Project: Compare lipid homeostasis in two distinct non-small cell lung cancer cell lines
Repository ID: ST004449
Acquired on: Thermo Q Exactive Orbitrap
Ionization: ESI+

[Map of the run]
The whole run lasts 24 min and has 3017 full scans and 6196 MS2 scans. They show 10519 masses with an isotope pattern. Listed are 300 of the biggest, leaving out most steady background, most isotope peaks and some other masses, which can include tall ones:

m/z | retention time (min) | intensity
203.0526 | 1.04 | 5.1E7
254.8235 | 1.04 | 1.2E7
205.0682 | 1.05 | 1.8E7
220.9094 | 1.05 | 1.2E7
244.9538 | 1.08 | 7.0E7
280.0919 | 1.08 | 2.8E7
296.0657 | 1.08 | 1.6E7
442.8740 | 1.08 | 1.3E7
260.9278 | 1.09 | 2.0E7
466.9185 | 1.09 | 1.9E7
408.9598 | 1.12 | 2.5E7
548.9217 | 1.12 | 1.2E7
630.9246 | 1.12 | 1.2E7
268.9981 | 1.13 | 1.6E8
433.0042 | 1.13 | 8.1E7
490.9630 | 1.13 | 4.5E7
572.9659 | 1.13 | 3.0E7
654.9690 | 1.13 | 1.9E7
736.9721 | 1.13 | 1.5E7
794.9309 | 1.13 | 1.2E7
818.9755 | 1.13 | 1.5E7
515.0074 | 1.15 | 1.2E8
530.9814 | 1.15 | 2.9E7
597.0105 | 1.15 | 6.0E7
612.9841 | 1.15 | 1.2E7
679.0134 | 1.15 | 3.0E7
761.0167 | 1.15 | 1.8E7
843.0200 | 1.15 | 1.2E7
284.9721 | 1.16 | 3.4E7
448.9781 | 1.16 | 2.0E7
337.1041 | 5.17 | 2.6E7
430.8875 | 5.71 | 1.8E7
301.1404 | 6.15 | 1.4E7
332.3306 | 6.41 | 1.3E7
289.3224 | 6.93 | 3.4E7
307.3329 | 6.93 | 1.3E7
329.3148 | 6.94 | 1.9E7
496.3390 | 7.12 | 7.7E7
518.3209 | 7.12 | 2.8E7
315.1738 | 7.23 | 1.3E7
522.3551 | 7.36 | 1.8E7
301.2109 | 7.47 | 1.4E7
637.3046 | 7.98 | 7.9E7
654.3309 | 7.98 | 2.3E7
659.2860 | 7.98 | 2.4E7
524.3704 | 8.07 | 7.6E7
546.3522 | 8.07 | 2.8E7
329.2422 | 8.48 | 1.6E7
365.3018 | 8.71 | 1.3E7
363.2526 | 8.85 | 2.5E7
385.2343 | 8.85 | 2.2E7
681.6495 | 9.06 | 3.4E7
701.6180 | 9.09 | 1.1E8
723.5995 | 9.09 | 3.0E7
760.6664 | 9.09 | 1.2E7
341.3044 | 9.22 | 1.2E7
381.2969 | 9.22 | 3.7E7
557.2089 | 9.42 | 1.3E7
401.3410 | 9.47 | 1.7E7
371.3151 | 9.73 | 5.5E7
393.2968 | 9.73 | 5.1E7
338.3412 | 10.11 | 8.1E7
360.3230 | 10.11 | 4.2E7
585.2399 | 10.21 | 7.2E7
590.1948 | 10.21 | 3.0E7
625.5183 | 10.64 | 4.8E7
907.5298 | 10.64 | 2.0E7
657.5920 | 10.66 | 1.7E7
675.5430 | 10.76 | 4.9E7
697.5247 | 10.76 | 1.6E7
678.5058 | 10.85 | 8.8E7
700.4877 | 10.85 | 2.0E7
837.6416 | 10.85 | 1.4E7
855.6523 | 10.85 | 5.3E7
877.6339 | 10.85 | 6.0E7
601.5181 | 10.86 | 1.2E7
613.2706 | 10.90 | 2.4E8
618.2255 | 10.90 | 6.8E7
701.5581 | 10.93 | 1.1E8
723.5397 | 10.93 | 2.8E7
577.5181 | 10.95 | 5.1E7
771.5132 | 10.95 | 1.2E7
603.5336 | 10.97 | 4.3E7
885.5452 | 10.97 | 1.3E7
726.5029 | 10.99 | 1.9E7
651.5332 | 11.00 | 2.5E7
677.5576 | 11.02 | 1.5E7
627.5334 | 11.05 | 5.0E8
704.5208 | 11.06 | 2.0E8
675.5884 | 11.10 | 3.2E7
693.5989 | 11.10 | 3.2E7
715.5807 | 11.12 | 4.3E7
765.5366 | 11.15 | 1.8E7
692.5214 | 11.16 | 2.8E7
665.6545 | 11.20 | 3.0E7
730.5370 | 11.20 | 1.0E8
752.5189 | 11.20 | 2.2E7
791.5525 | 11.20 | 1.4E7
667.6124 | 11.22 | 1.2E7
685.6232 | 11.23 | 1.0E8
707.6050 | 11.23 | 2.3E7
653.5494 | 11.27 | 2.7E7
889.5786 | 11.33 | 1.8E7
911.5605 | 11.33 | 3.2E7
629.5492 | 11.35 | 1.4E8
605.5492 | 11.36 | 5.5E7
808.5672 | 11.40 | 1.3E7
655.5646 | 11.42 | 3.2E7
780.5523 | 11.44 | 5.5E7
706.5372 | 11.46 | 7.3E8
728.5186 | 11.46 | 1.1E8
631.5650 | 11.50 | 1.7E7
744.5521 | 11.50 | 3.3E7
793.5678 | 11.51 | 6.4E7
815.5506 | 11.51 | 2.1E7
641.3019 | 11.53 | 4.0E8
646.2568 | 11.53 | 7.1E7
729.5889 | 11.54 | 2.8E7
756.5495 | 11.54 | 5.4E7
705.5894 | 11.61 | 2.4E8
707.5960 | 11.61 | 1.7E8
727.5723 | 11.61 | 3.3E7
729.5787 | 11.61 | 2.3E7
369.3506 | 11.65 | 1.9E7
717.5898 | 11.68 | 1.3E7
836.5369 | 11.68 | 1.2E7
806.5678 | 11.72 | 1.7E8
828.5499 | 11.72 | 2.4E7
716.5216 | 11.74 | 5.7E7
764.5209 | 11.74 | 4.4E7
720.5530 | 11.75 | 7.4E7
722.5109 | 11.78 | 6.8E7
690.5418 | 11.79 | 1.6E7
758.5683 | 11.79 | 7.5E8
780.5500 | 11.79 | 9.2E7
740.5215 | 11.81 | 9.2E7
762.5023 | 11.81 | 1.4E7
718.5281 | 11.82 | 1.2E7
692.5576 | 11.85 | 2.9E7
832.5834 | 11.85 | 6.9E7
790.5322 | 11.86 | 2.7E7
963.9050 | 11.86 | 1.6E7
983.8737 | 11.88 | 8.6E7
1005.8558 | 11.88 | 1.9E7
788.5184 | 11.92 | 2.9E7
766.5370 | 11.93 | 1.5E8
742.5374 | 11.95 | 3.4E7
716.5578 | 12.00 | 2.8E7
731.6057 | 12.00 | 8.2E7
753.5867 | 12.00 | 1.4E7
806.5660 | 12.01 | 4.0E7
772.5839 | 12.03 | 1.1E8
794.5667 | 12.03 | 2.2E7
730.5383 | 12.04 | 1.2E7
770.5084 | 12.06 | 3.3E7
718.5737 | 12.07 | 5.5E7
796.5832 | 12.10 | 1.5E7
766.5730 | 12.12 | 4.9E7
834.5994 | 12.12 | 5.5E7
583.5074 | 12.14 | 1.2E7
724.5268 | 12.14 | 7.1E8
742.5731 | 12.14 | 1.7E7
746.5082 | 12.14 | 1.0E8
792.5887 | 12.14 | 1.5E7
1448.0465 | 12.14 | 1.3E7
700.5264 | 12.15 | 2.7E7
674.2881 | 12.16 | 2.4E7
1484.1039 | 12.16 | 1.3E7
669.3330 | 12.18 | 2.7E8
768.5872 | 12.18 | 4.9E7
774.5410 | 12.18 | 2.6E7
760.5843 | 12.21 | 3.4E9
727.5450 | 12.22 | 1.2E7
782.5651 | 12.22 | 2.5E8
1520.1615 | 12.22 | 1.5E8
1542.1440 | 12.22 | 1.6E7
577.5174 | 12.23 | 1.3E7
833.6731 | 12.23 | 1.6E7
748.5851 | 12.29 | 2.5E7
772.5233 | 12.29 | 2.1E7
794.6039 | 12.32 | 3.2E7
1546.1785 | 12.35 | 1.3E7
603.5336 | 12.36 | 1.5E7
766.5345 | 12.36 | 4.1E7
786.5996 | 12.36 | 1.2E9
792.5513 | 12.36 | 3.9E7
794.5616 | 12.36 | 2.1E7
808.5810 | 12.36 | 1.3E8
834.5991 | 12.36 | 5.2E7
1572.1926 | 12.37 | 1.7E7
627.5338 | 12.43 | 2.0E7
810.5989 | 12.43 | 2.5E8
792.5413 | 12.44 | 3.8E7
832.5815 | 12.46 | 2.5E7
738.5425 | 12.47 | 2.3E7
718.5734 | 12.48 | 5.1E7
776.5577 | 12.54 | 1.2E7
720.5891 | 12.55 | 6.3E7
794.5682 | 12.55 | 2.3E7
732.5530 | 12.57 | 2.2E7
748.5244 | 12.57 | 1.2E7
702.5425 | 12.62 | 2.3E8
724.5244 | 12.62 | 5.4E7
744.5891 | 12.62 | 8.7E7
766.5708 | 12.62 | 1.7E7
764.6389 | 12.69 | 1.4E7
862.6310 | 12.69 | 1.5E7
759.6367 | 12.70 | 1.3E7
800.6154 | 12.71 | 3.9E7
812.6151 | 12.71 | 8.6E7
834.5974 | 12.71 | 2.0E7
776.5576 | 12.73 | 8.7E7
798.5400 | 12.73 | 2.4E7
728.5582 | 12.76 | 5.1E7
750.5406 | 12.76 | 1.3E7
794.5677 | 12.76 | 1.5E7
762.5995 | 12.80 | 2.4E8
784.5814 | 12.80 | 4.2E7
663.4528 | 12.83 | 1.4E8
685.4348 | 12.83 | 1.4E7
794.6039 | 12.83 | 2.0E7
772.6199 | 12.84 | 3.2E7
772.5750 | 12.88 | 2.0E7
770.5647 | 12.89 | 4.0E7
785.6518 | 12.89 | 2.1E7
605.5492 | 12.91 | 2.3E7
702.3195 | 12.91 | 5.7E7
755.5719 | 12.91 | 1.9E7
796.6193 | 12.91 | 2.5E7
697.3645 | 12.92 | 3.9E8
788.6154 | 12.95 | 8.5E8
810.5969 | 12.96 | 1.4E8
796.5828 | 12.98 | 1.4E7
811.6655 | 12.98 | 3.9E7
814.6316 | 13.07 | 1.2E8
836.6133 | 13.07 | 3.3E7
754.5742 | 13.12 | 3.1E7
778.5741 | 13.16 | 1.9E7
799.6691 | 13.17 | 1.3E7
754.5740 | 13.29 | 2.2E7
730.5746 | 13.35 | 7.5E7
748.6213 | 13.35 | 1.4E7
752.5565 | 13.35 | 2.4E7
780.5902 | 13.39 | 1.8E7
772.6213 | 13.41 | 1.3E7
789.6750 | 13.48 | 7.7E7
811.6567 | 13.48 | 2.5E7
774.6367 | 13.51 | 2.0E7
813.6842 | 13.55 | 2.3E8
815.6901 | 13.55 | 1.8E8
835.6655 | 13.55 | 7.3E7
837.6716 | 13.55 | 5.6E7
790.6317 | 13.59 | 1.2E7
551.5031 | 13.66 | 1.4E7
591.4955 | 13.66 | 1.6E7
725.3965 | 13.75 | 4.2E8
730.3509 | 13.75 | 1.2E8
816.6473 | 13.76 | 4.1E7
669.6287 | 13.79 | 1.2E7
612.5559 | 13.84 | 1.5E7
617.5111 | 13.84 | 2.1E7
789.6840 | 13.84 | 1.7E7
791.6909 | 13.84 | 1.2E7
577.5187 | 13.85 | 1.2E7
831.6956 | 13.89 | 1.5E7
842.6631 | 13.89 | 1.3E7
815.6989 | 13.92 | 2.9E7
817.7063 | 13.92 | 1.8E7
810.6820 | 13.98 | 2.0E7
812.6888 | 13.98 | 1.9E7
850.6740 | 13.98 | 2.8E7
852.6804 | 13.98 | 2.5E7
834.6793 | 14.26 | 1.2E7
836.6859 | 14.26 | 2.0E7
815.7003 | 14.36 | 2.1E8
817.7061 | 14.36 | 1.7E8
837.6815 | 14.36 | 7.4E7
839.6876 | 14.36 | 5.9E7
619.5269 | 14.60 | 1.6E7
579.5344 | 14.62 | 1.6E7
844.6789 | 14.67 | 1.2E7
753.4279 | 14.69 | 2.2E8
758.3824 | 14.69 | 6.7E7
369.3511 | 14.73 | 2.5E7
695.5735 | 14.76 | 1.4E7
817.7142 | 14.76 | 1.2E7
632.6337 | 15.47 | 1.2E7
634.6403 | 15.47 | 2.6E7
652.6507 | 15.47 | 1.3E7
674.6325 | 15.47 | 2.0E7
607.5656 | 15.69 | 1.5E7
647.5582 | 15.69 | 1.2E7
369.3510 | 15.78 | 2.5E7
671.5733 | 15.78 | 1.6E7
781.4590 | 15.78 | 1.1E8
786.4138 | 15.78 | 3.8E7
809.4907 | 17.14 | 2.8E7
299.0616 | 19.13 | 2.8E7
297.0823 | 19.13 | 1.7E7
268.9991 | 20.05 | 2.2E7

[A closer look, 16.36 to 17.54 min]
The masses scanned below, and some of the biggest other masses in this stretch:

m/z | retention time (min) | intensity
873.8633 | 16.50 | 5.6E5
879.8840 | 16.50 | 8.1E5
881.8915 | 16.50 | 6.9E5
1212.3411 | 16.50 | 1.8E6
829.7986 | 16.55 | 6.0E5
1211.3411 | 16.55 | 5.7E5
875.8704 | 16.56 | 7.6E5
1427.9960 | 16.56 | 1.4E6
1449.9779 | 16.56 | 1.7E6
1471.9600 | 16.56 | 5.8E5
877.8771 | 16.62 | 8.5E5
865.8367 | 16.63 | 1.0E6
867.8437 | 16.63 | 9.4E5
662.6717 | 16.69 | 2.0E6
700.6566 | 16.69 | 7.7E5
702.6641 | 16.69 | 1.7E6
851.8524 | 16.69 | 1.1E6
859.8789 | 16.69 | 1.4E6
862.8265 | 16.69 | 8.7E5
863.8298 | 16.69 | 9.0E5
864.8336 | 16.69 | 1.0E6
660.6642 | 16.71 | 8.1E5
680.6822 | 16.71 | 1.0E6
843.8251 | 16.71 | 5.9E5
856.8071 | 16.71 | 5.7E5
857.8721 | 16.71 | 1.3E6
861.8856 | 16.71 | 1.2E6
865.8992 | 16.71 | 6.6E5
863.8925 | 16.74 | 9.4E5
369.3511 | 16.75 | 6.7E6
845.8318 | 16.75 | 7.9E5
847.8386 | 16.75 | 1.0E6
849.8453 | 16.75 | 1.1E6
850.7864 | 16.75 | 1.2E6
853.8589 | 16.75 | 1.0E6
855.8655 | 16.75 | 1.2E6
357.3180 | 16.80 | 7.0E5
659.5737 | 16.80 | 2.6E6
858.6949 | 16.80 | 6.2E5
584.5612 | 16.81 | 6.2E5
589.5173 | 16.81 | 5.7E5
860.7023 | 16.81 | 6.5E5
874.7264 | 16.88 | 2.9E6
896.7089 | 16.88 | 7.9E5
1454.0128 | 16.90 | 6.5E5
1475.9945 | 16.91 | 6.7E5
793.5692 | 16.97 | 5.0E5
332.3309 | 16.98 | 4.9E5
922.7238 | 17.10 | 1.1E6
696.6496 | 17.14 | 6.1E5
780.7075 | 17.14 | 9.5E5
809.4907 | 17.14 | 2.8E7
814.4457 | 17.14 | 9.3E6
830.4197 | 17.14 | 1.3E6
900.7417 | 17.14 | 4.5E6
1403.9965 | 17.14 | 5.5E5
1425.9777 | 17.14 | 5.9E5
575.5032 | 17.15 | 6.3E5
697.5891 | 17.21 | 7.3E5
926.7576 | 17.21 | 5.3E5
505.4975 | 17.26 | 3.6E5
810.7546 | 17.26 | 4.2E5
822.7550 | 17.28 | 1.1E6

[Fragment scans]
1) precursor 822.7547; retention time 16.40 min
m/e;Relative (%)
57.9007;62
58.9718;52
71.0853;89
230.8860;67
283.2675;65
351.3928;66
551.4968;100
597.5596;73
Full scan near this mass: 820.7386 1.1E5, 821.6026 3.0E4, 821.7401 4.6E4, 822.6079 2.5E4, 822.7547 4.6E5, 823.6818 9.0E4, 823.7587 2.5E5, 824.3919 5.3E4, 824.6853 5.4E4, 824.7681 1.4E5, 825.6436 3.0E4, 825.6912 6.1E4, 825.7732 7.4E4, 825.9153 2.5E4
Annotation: The ion is C51H100NO6+. This scan alone may not settle the call. Much of the strong signal is not assigned to this ion.

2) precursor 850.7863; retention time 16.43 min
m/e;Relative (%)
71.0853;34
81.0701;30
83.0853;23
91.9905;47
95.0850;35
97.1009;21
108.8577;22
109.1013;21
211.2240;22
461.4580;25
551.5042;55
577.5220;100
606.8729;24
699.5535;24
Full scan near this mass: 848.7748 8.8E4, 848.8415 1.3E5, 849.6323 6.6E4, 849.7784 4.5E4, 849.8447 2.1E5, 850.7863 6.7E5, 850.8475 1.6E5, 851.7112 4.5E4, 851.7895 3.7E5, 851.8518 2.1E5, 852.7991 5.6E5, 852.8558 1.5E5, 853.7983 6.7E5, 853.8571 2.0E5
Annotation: The ion is C53H104NO6+.

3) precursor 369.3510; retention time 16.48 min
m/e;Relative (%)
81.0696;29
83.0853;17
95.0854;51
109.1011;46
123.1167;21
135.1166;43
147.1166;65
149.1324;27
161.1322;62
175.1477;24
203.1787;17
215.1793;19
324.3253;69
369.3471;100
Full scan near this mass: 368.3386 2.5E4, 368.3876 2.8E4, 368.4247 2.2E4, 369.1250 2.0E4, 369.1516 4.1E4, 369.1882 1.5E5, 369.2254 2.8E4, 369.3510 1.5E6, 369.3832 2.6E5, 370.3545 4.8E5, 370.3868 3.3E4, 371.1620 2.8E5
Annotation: Fragments with one fitting formula: 161.1322 C12H17+, 149.1324 C11H17+, 147.1166 C11H15+, 135.1166 C10H15+, 123.1167 C9H15+, 109.1011 C8H13+, 95.0854 C7H11+, 83.0853 C6H11+, 81.0696 C6H9+.

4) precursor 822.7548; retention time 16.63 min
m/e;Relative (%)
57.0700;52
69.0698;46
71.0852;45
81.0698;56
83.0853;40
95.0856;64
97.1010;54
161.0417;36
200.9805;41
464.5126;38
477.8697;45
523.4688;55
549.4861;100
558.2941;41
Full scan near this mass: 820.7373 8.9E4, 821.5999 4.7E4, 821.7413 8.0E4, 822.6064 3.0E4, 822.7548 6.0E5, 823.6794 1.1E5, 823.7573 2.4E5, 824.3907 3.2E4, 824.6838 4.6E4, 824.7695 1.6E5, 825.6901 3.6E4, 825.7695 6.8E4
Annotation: Ion formula probably C51H100NO6+.
Peak formulas, by exact mass: 57.0700 C4H9+; 69.0698 C5H9+; 71.0852 C5H11+; 81.0698 C6H9+; 83.0853 C6H11+; 95.0856 C7H11+; 97.1010 C7H13+; 549.4861 C35H65O4+

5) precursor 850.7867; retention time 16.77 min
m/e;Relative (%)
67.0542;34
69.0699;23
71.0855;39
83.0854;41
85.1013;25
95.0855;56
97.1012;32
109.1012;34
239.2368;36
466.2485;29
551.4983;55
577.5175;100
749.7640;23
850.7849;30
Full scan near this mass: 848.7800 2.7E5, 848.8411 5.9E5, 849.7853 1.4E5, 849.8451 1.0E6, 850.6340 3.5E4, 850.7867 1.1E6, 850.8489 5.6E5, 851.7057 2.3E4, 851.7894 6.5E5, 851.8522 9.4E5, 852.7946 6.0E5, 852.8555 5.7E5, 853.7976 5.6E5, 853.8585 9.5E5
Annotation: C53H104NO6+; most likely C53H100O6 as [M+NH4]+. No structure assigned.
Peak formulas, by exact mass: 67.0542 C5H7+; 69.0699 C5H9+; 71.0855 C5H11+; 83.0854 C6H11+; 85.1013 C6H13+; 95.0855 C7H11+; 97.1012 C7H13+; 109.1012 C8H13+; 239.2368 C16H31O+; 577.5175 C37H69O4+; 850.7849 C53H104NO6+ precursor

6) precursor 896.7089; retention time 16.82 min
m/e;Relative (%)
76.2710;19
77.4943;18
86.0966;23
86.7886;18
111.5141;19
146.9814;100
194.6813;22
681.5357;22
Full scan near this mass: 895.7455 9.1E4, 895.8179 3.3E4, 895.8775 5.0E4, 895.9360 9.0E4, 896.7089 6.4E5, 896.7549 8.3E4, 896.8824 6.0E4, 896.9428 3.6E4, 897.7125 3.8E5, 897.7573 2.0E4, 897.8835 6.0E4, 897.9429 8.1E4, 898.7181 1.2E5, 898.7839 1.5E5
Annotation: [M+Na]+ of PC 42:0, C50H100NO8P. Another ion of the same compound would help confirm this.
Peak formulas, by exact mass: 86.0966 C5H12N+; 146.9814 C2H5NaO4P+

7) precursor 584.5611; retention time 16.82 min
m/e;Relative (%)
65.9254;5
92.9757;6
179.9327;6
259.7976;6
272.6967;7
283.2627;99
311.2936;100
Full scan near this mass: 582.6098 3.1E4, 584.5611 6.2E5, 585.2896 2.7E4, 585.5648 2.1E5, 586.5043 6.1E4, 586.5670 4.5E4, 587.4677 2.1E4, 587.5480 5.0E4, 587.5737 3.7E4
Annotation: Ion formula probably C36H74NO4+. Class: Fatty Acyls.
Structure candidates for C36H70O4 [M+NH4]+, most likely first: 2-hexadecanoyloxyethyl octadecanoate, CCCCCCCCCCCCCCCCCC(=O)OCCOC(=O)CCCCCCCCCCCCCCC (0.12); 3-hexadecanoyloxybutyl hexadecanoate, CCCCCCCCCCCCCCCC(=O)OCCC(C)OC(=O)CCCCCCCCCCCCCCC (0.08); 1-tridecanoyloxydecyl tridecanoate, CCCCCCCCCCCCC(=O)OC(CCCCCCCCC)OC(=O)CCCCCCCCCCCC (0.06); ethyl 12-hexadecanoyloxyoctadecanoate, CCCCCCCCCCCCCCCC(=O)OC(CCCCCC)CCCCCCCCCCC(=O)OCC (0.06); dipentadecan-7-yl hexanedioate, CCCCCCCCC(CCCCCC)OC(=O)CCCCC(=O)OC(CCCCCC)CCCCCCCC (0.06); other (0.62)
Peak formulas, by exact mass: 283.2627 C18H35O2+; 311.2936 C20H39O2+

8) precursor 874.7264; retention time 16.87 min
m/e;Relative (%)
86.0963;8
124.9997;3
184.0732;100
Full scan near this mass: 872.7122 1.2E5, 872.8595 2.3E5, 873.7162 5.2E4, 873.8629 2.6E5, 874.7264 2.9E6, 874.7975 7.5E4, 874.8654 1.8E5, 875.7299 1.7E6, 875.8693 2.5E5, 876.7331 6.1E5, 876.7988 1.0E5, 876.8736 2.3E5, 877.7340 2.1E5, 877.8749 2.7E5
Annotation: Elutes with scan 6, and together they fit one molecule, C50H100NO8P, as [M+Na]+ there and [M+H]+ here. Lipid: PC 42:0 (C50H100NO8P, [M+H]+).
Peak formulas, by exact mass: 86.0963 C5H12N+; 184.0732 C5H15NO4P+

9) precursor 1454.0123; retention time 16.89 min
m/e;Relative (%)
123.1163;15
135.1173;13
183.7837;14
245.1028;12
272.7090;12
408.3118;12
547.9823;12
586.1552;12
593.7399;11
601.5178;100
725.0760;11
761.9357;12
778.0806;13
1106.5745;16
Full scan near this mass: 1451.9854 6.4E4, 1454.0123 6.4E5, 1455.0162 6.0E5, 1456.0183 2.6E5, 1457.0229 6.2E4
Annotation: Ion formula probably C81H147O17P2+. This scan alone may not settle the call. Much of the strong signal is not assigned to this ion.

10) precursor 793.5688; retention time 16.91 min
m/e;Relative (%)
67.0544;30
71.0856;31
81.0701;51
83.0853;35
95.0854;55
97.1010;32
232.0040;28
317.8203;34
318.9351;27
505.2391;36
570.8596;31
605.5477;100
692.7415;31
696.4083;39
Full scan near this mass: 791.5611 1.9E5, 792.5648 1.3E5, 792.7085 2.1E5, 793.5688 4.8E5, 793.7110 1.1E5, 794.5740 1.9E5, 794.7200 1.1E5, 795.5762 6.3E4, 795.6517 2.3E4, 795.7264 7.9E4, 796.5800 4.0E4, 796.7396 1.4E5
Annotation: Fragments with one fitting formula: 97.1010 C7H13+, 95.0854 C7H11+, 83.0853 C6H11+, 81.0701 C6H9+, 71.0856 C5H11+, 67.0544 C5H7+.

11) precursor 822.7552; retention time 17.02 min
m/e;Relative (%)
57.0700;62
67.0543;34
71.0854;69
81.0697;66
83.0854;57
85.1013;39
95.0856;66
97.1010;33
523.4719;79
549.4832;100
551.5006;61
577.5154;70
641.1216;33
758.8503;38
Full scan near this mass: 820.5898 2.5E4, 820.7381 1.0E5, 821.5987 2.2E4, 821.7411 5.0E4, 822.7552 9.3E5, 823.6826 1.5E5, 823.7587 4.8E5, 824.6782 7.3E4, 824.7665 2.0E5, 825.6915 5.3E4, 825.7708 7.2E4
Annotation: [M+NH4]+ of TG 48:1, C51H96O6 (rule-based lipid annotation).
Peak formulas, by exact mass: 57.0700 C4H9+; 67.0543 C5H7+; 71.0854 C5H11+; 81.0697 C6H9+; 83.0854 C6H11+; 85.1013 C6H13+; 95.0856 C7H11+; 97.1010 C7H13+; 523.4719 C33H63O4+; 551.5006 C35H67O4+

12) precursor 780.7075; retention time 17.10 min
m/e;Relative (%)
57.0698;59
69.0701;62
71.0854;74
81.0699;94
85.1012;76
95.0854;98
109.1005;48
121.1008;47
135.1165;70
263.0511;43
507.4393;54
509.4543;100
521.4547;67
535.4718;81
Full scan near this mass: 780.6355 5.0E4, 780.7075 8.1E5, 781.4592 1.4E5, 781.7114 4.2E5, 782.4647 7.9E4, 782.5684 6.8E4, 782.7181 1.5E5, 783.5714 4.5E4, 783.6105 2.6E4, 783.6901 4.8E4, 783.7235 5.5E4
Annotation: Lipid: TG 45:1 (C48H90O6, [M+NH4]+).
Peak formulas, by exact mass: 57.0698 C4H9+; 69.0701 C5H9+; 71.0854 C5H11+; 81.0699 C6H9+; 85.1012 C6H13+; 95.0854 C7H11+; 109.1005 C8H13+; 121.1008 C9H13+; 135.1165 C10H15+; 507.4393 C32H59O4+; 509.4543 C32H61O4+; 521.4547 C33H61O4+; 535.4718 C34H63O4+

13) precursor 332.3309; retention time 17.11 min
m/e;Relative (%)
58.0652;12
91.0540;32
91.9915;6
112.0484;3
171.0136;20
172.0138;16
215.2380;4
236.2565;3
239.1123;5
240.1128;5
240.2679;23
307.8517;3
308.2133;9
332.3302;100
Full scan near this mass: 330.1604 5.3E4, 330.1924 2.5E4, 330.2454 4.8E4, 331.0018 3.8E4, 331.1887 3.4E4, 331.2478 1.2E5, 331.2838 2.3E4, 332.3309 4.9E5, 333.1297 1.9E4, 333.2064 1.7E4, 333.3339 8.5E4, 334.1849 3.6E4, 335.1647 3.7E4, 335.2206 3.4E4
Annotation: [M]+ of C23H42N: Benzyl-dimethyl-tetradecylammonium, CCCCCCCCCCCCCC[N+](C)(C)Cc1ccccc1, or an isomer much like it. Class: Benzene and substituted derivatives.
Structure candidates for C23H42N [M]+, most likely first: Benzyl-dimethyl-tetradecylammonium, CCCCCCCCCCCCCC[N+](C)(C)Cc1ccccc1 (0.47); other (0.53)
Peak formulas, by exact mass: 58.0652 C3H8N+; 91.0540 C7H7+; 240.2679 C16H34N+ (C7H8 lost); 332.3302 C23H42N+ precursor

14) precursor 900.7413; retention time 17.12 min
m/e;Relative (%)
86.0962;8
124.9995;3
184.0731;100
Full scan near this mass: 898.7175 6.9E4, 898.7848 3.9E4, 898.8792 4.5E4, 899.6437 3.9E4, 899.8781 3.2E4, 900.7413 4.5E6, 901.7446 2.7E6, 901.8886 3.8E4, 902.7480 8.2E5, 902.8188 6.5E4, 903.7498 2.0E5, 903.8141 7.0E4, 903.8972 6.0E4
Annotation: C52H103NO8P+; most likely C52H102NO8P as [M+H]+. No structure assigned. Class: Glycerophospholipids.
Peak formulas, by exact mass: 86.0962 C5H12N+; 184.0731 C5H15NO4P+

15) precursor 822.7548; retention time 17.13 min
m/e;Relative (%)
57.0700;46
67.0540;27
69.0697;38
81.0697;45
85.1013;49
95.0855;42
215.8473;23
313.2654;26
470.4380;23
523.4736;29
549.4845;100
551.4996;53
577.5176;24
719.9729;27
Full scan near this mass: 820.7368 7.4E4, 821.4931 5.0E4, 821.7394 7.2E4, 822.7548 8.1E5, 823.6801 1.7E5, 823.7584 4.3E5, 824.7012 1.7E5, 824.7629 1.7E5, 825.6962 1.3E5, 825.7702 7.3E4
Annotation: triacylglycerol; TG 48:1; C51H96O6; [M+NH4]+.
Peak formulas, by exact mass: 57.0700 C4H9+; 67.0540 C5H7+; 69.0697 C5H9+; 81.0697 C6H9+; 85.1013 C6H13+; 95.0855 C7H11+; 577.5176 C37H69O4+

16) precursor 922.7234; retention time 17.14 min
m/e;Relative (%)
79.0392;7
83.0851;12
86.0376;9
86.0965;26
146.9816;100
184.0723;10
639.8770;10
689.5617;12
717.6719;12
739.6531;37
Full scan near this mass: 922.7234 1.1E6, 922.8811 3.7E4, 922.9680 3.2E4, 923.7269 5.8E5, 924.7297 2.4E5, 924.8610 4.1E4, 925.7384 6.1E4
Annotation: Elutes with scan 14, and the two masses fit one molecule, C52H102NO8P, as [M+H]+ there and [M+Na]+ here. Going by this scan only: Ion formula probably C56H101KNO6+. Another ion of the same compound would help confirm this.
Peak formulas, by exact mass: 79.0392 C2H7O3+; 83.0851 C6H11+; 86.0965 C5H12N+; 689.5617 C45H78KO2+; 717.6719 C47H89O4+; 739.6531 C51H88K+ (C5H13NO6 lost)

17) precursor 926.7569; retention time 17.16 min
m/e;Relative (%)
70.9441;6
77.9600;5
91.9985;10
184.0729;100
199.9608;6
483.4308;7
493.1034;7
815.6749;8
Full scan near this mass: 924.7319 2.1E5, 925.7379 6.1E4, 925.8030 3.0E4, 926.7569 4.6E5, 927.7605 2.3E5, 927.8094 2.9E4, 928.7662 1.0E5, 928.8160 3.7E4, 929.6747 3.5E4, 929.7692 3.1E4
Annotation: PC 46:2, C54H104NO8P, [M+H]+; phosphatidylcholine by its class-specific fragments.
Peak formulas, by exact mass: 91.9985 CH2NO4+; 184.0729 C5H15NO4P+

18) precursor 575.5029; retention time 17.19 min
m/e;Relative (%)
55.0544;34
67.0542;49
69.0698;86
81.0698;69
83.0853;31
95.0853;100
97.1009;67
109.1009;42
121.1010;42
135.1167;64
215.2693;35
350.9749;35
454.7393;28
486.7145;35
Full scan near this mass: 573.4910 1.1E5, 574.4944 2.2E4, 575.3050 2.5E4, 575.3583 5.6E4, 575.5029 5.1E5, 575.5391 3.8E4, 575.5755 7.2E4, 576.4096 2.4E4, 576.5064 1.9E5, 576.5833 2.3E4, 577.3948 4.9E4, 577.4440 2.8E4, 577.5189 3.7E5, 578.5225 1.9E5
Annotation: The ion is C37H67O4+.
Peak formulas, by exact mass: 55.0544 C4H7+; 67.0542 C5H7+; 69.0698 C5H9+; 81.0698 C6H9+; 83.0853 C6H11+; 95.0853 C7H11+; 97.1009 C7H13+; 109.1009 C8H13+; 121.1010 C9H13+; 135.1167 C10H15+

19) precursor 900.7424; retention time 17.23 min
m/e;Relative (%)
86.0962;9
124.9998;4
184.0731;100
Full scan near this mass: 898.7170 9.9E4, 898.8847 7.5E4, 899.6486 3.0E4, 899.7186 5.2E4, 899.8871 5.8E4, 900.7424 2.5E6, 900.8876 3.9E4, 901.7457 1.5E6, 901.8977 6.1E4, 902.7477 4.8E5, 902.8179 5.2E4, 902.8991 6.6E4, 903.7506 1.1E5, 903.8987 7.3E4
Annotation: Level 3: PC 44:1 | C52H102NO8P | [M+H]+.
Peak formulas, by exact mass: 86.0962 C5H12N+; 184.0731 C5H15NO4P+

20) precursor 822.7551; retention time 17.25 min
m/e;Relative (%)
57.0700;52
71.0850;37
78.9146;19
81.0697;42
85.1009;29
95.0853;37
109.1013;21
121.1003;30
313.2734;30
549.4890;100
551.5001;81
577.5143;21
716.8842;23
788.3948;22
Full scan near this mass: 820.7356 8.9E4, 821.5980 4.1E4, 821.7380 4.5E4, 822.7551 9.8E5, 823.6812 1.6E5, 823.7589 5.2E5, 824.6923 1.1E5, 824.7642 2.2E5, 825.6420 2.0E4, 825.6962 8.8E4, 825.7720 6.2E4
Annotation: Level 3: TG 48:1 | C51H96O6 | [M+NH4]+. Sum composition; the individual chains are not resolved.
Peak formulas, by exact mass: 57.0700 C4H9+; 71.0850 C5H11+; 81.0697 C6H9+; 85.1009 C6H13+; 95.0853 C7H11+; 109.1013 C8H13+; 121.1003 C9H13+; 313.2734 C19H37O3+

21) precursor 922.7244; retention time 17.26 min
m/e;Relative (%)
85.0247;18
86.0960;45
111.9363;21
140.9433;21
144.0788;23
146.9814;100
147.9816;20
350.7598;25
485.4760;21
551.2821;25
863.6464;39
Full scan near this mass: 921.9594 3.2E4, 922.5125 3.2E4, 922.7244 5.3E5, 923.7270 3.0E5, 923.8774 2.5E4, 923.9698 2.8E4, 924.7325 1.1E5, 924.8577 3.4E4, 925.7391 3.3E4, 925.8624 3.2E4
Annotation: Appears at about the same time as scan 19, and together they fit one molecule, C52H102NO8P, as [M+H]+ there and [M+Na]+ here. [M+Na]+ of PC 44:1, C52H102NO8P. Another ion of the same compound would help confirm this.
Peak formulas, by exact mass: 86.0960 C5H12N+; 144.0788 C8H11NNa+; 146.9814 C2H5NaO4P+; 863.6464 C49H93NaO8P+ (C3H9N lost)

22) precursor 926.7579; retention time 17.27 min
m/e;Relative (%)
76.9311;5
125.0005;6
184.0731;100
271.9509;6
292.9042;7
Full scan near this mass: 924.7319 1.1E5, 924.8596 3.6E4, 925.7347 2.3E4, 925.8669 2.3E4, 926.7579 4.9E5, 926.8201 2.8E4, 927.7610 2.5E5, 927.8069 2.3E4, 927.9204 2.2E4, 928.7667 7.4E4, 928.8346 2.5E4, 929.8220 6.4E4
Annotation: Fragments are those of a phosphatidylcholine. Mass fits PC 46:2, C54H104NO8P, as [M+H]+. Sum composition; the individual chains are not resolved.
Peak formulas, by exact mass: 125.0005 C2H6O4P+; 184.0731 C5H15NO4P+

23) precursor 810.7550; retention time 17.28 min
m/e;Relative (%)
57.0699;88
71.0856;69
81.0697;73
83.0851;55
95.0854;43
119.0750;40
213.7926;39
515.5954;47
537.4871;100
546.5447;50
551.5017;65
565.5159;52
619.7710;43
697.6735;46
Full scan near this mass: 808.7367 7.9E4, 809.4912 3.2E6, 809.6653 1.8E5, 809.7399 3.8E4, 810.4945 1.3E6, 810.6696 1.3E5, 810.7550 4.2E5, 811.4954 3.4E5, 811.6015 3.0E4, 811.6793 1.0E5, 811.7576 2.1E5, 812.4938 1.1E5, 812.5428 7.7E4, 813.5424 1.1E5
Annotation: Ion formula probably C50H100NO6+. The spectrum may be mixed.
Peak formulas, by exact mass: 57.0699 C4H9+; 71.0856 C5H11+; 81.0697 C6H9+; 83.0851 C6H11+; 95.0854 C7H11+; 537.4871 C34H65O4+; 551.5017 C35H67O4+; 565.5159 C36H69O4+; 697.6735 C47H87NO2+•

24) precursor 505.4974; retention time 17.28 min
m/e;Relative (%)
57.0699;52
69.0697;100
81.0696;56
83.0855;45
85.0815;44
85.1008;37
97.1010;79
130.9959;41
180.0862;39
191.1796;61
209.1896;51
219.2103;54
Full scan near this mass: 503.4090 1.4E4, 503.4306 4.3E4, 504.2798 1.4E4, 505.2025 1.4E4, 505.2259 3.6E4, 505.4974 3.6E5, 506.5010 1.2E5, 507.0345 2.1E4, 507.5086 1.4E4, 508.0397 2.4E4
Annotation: Ion formula probably C34H65O2+. This scan alone may not settle the call.
Peak formulas, by exact mass: 57.0699 C4H9+; 69.0697 C5H9+; 81.0696 C6H9+; 83.0855 C6H11+; 85.1008 C6H13+; 97.1010 C7H13+; 191.1796 C14H23+; 209.1896 C14H25O+; 219.2103 C16H27+

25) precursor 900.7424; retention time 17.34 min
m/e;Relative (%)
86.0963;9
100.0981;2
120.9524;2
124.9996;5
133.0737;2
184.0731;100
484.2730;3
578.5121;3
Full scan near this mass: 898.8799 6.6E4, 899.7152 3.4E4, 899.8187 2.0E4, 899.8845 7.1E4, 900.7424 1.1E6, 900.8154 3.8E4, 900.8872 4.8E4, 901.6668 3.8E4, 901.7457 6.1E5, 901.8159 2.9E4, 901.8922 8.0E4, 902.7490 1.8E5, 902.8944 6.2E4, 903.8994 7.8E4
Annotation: [M+H]+ of PC 44:1, C52H102NO8P (rule-based lipid annotation). Only the total of carbons and double bonds is known.
Peak formulas, by exact mass: 86.0963 C5H12N+; 124.9996 C2H6O4P+; 184.0731 C5H15NO4P+

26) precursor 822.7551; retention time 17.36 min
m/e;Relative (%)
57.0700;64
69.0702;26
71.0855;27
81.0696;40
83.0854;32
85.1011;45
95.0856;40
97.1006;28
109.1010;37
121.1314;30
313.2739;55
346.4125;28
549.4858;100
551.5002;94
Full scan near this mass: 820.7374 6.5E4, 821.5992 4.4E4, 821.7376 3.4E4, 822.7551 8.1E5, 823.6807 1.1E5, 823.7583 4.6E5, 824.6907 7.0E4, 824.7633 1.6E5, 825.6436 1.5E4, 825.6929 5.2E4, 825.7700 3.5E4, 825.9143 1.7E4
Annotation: triacylglycerol; TG 48:1; C51H96O6; [M+NH4]+. Only the total of carbons and double bonds is known.
Peak formulas, by exact mass: 57.0700 C4H9+; 69.0702 C5H9+; 71.0855 C5H11+; 81.0696 C6H9+; 83.0854 C6H11+; 85.1011 C6H13+; 95.0856 C7H11+; 97.1006 C7H13+; 109.1010 C8H13+; 313.2739 C19H37O3+; 549.4858 C35H65O4+; 551.5002 C35H67O4+

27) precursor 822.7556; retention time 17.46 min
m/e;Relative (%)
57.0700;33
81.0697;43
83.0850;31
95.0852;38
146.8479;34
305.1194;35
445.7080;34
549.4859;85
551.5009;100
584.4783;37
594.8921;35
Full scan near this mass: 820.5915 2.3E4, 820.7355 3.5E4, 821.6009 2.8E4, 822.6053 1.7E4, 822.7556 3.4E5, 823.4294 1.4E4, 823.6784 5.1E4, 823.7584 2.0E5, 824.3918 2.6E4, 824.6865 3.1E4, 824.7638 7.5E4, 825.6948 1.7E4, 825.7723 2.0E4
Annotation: Ion formula probably C51H100NO6+.
Peak formulas, by exact mass: 57.0700 C4H9+; 81.0697 C6H9+; 83.0850 C6H11+; 95.0852 C7H11+; 549.4859 C35H65O4+; 551.5009 C35H67O4+

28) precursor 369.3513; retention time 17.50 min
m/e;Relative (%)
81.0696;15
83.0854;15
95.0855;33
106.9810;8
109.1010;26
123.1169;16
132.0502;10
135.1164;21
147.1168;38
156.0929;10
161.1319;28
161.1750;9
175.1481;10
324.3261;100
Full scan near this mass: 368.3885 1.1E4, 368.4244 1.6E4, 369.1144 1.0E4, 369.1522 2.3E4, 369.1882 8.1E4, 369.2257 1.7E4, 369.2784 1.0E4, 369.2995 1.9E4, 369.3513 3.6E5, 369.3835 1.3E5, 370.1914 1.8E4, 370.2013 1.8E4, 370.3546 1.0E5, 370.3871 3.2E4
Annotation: Fragments with one fitting formula: 161.1319 C12H17+, 147.1168 C11H15+, 135.1164 C10H15+, 123.1169 C9H15+, 109.1010 C8H13+, 95.0855 C7H11+, 83.0854 C6H11+, 81.0696 C6H9+.

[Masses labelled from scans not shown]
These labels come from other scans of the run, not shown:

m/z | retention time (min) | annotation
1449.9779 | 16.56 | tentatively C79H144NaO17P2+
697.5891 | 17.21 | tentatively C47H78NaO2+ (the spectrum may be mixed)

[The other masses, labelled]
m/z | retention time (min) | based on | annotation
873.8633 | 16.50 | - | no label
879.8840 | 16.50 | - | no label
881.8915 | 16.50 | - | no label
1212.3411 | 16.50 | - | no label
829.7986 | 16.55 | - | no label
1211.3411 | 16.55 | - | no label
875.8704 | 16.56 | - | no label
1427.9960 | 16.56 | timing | probably [M+H]+ of the molecule that gives 1449.9779 (tentatively C79H144O17P2)
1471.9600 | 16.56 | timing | probably [M+2Na-H]+ of the molecule that gives 1449.9779 (tentatively C79H144O17P2)
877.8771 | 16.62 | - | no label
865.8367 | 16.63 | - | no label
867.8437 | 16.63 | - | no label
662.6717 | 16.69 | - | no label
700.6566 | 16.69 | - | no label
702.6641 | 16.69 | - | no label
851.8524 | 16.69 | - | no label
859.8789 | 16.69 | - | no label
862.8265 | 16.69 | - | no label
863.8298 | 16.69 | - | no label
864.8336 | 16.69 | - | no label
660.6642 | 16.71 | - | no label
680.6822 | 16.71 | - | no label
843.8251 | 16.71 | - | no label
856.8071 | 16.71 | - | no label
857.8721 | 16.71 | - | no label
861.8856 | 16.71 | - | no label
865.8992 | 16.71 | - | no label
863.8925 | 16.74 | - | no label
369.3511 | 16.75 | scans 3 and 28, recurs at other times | no label (perhaps background, or a peak's tail)
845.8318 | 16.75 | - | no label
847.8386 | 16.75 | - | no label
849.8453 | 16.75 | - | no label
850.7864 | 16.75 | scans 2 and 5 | probably C53H100O6 [M+NH4]+
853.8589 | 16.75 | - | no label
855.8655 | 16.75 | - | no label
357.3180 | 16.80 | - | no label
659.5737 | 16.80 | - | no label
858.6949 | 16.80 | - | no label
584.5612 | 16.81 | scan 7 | tentatively C36H74NO4+
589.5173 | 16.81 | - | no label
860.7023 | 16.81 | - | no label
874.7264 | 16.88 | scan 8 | PC 42:0, C50H100NO8P [M+H]+
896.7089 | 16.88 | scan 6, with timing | probably [M+Na]+ of the molecule that gives 874.7264 (PC 42:0)
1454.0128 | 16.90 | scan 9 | tentatively C81H147O17P2+ (the spectrum may be mixed)
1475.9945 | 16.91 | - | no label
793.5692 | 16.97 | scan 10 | no label
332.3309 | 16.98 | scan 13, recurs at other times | Benzyl-dimethyl-tetradecylammonium or an isomer, C23H42N [M]+, usually a lab contaminant (perhaps background, or a peak's tail)
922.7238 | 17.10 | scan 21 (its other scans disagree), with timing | probably [M+Na]+ of the molecule that gives 900.7417 (PC 44:1)
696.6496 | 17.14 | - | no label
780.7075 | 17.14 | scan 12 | TG 45:1, C48H90O6 [M+NH4]+
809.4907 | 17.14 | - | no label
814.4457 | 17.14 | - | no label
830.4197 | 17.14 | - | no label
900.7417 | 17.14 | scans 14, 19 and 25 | PC 44:1, C52H102NO8P [M+H]+
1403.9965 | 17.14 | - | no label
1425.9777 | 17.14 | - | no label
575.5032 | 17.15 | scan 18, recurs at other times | C37H67O4+ (perhaps background, or a peak's tail)
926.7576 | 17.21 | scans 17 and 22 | PC 46:2, C54H104NO8P [M+H]+
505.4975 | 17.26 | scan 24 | tentatively C34H65O2+
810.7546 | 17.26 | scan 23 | tentatively C50H100NO6+ (the spectrum may be mixed)
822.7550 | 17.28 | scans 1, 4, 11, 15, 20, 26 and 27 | TG 48:1, C51H96O6 [M+NH4]+

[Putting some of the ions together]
- At 16.56 min, 3 masses probably come from one molecule, C79H144O17P2: 1449.9779 [M+Na]+, 1427.9960 [M+H]+ and 1471.9600 [M+2Na-H]+.
- At 16.88 min, 2 masses probably come from one molecule, PC 42:0 (C50H100NO8P): 874.7264 [M+H]+ and 896.7089 [M+Na]+.
- At 17.14 min, 2 masses probably come from one molecule, PC 44:1 (C52H102NO8P): 900.7417 [M+H]+ and 922.7238 [M+Na]+.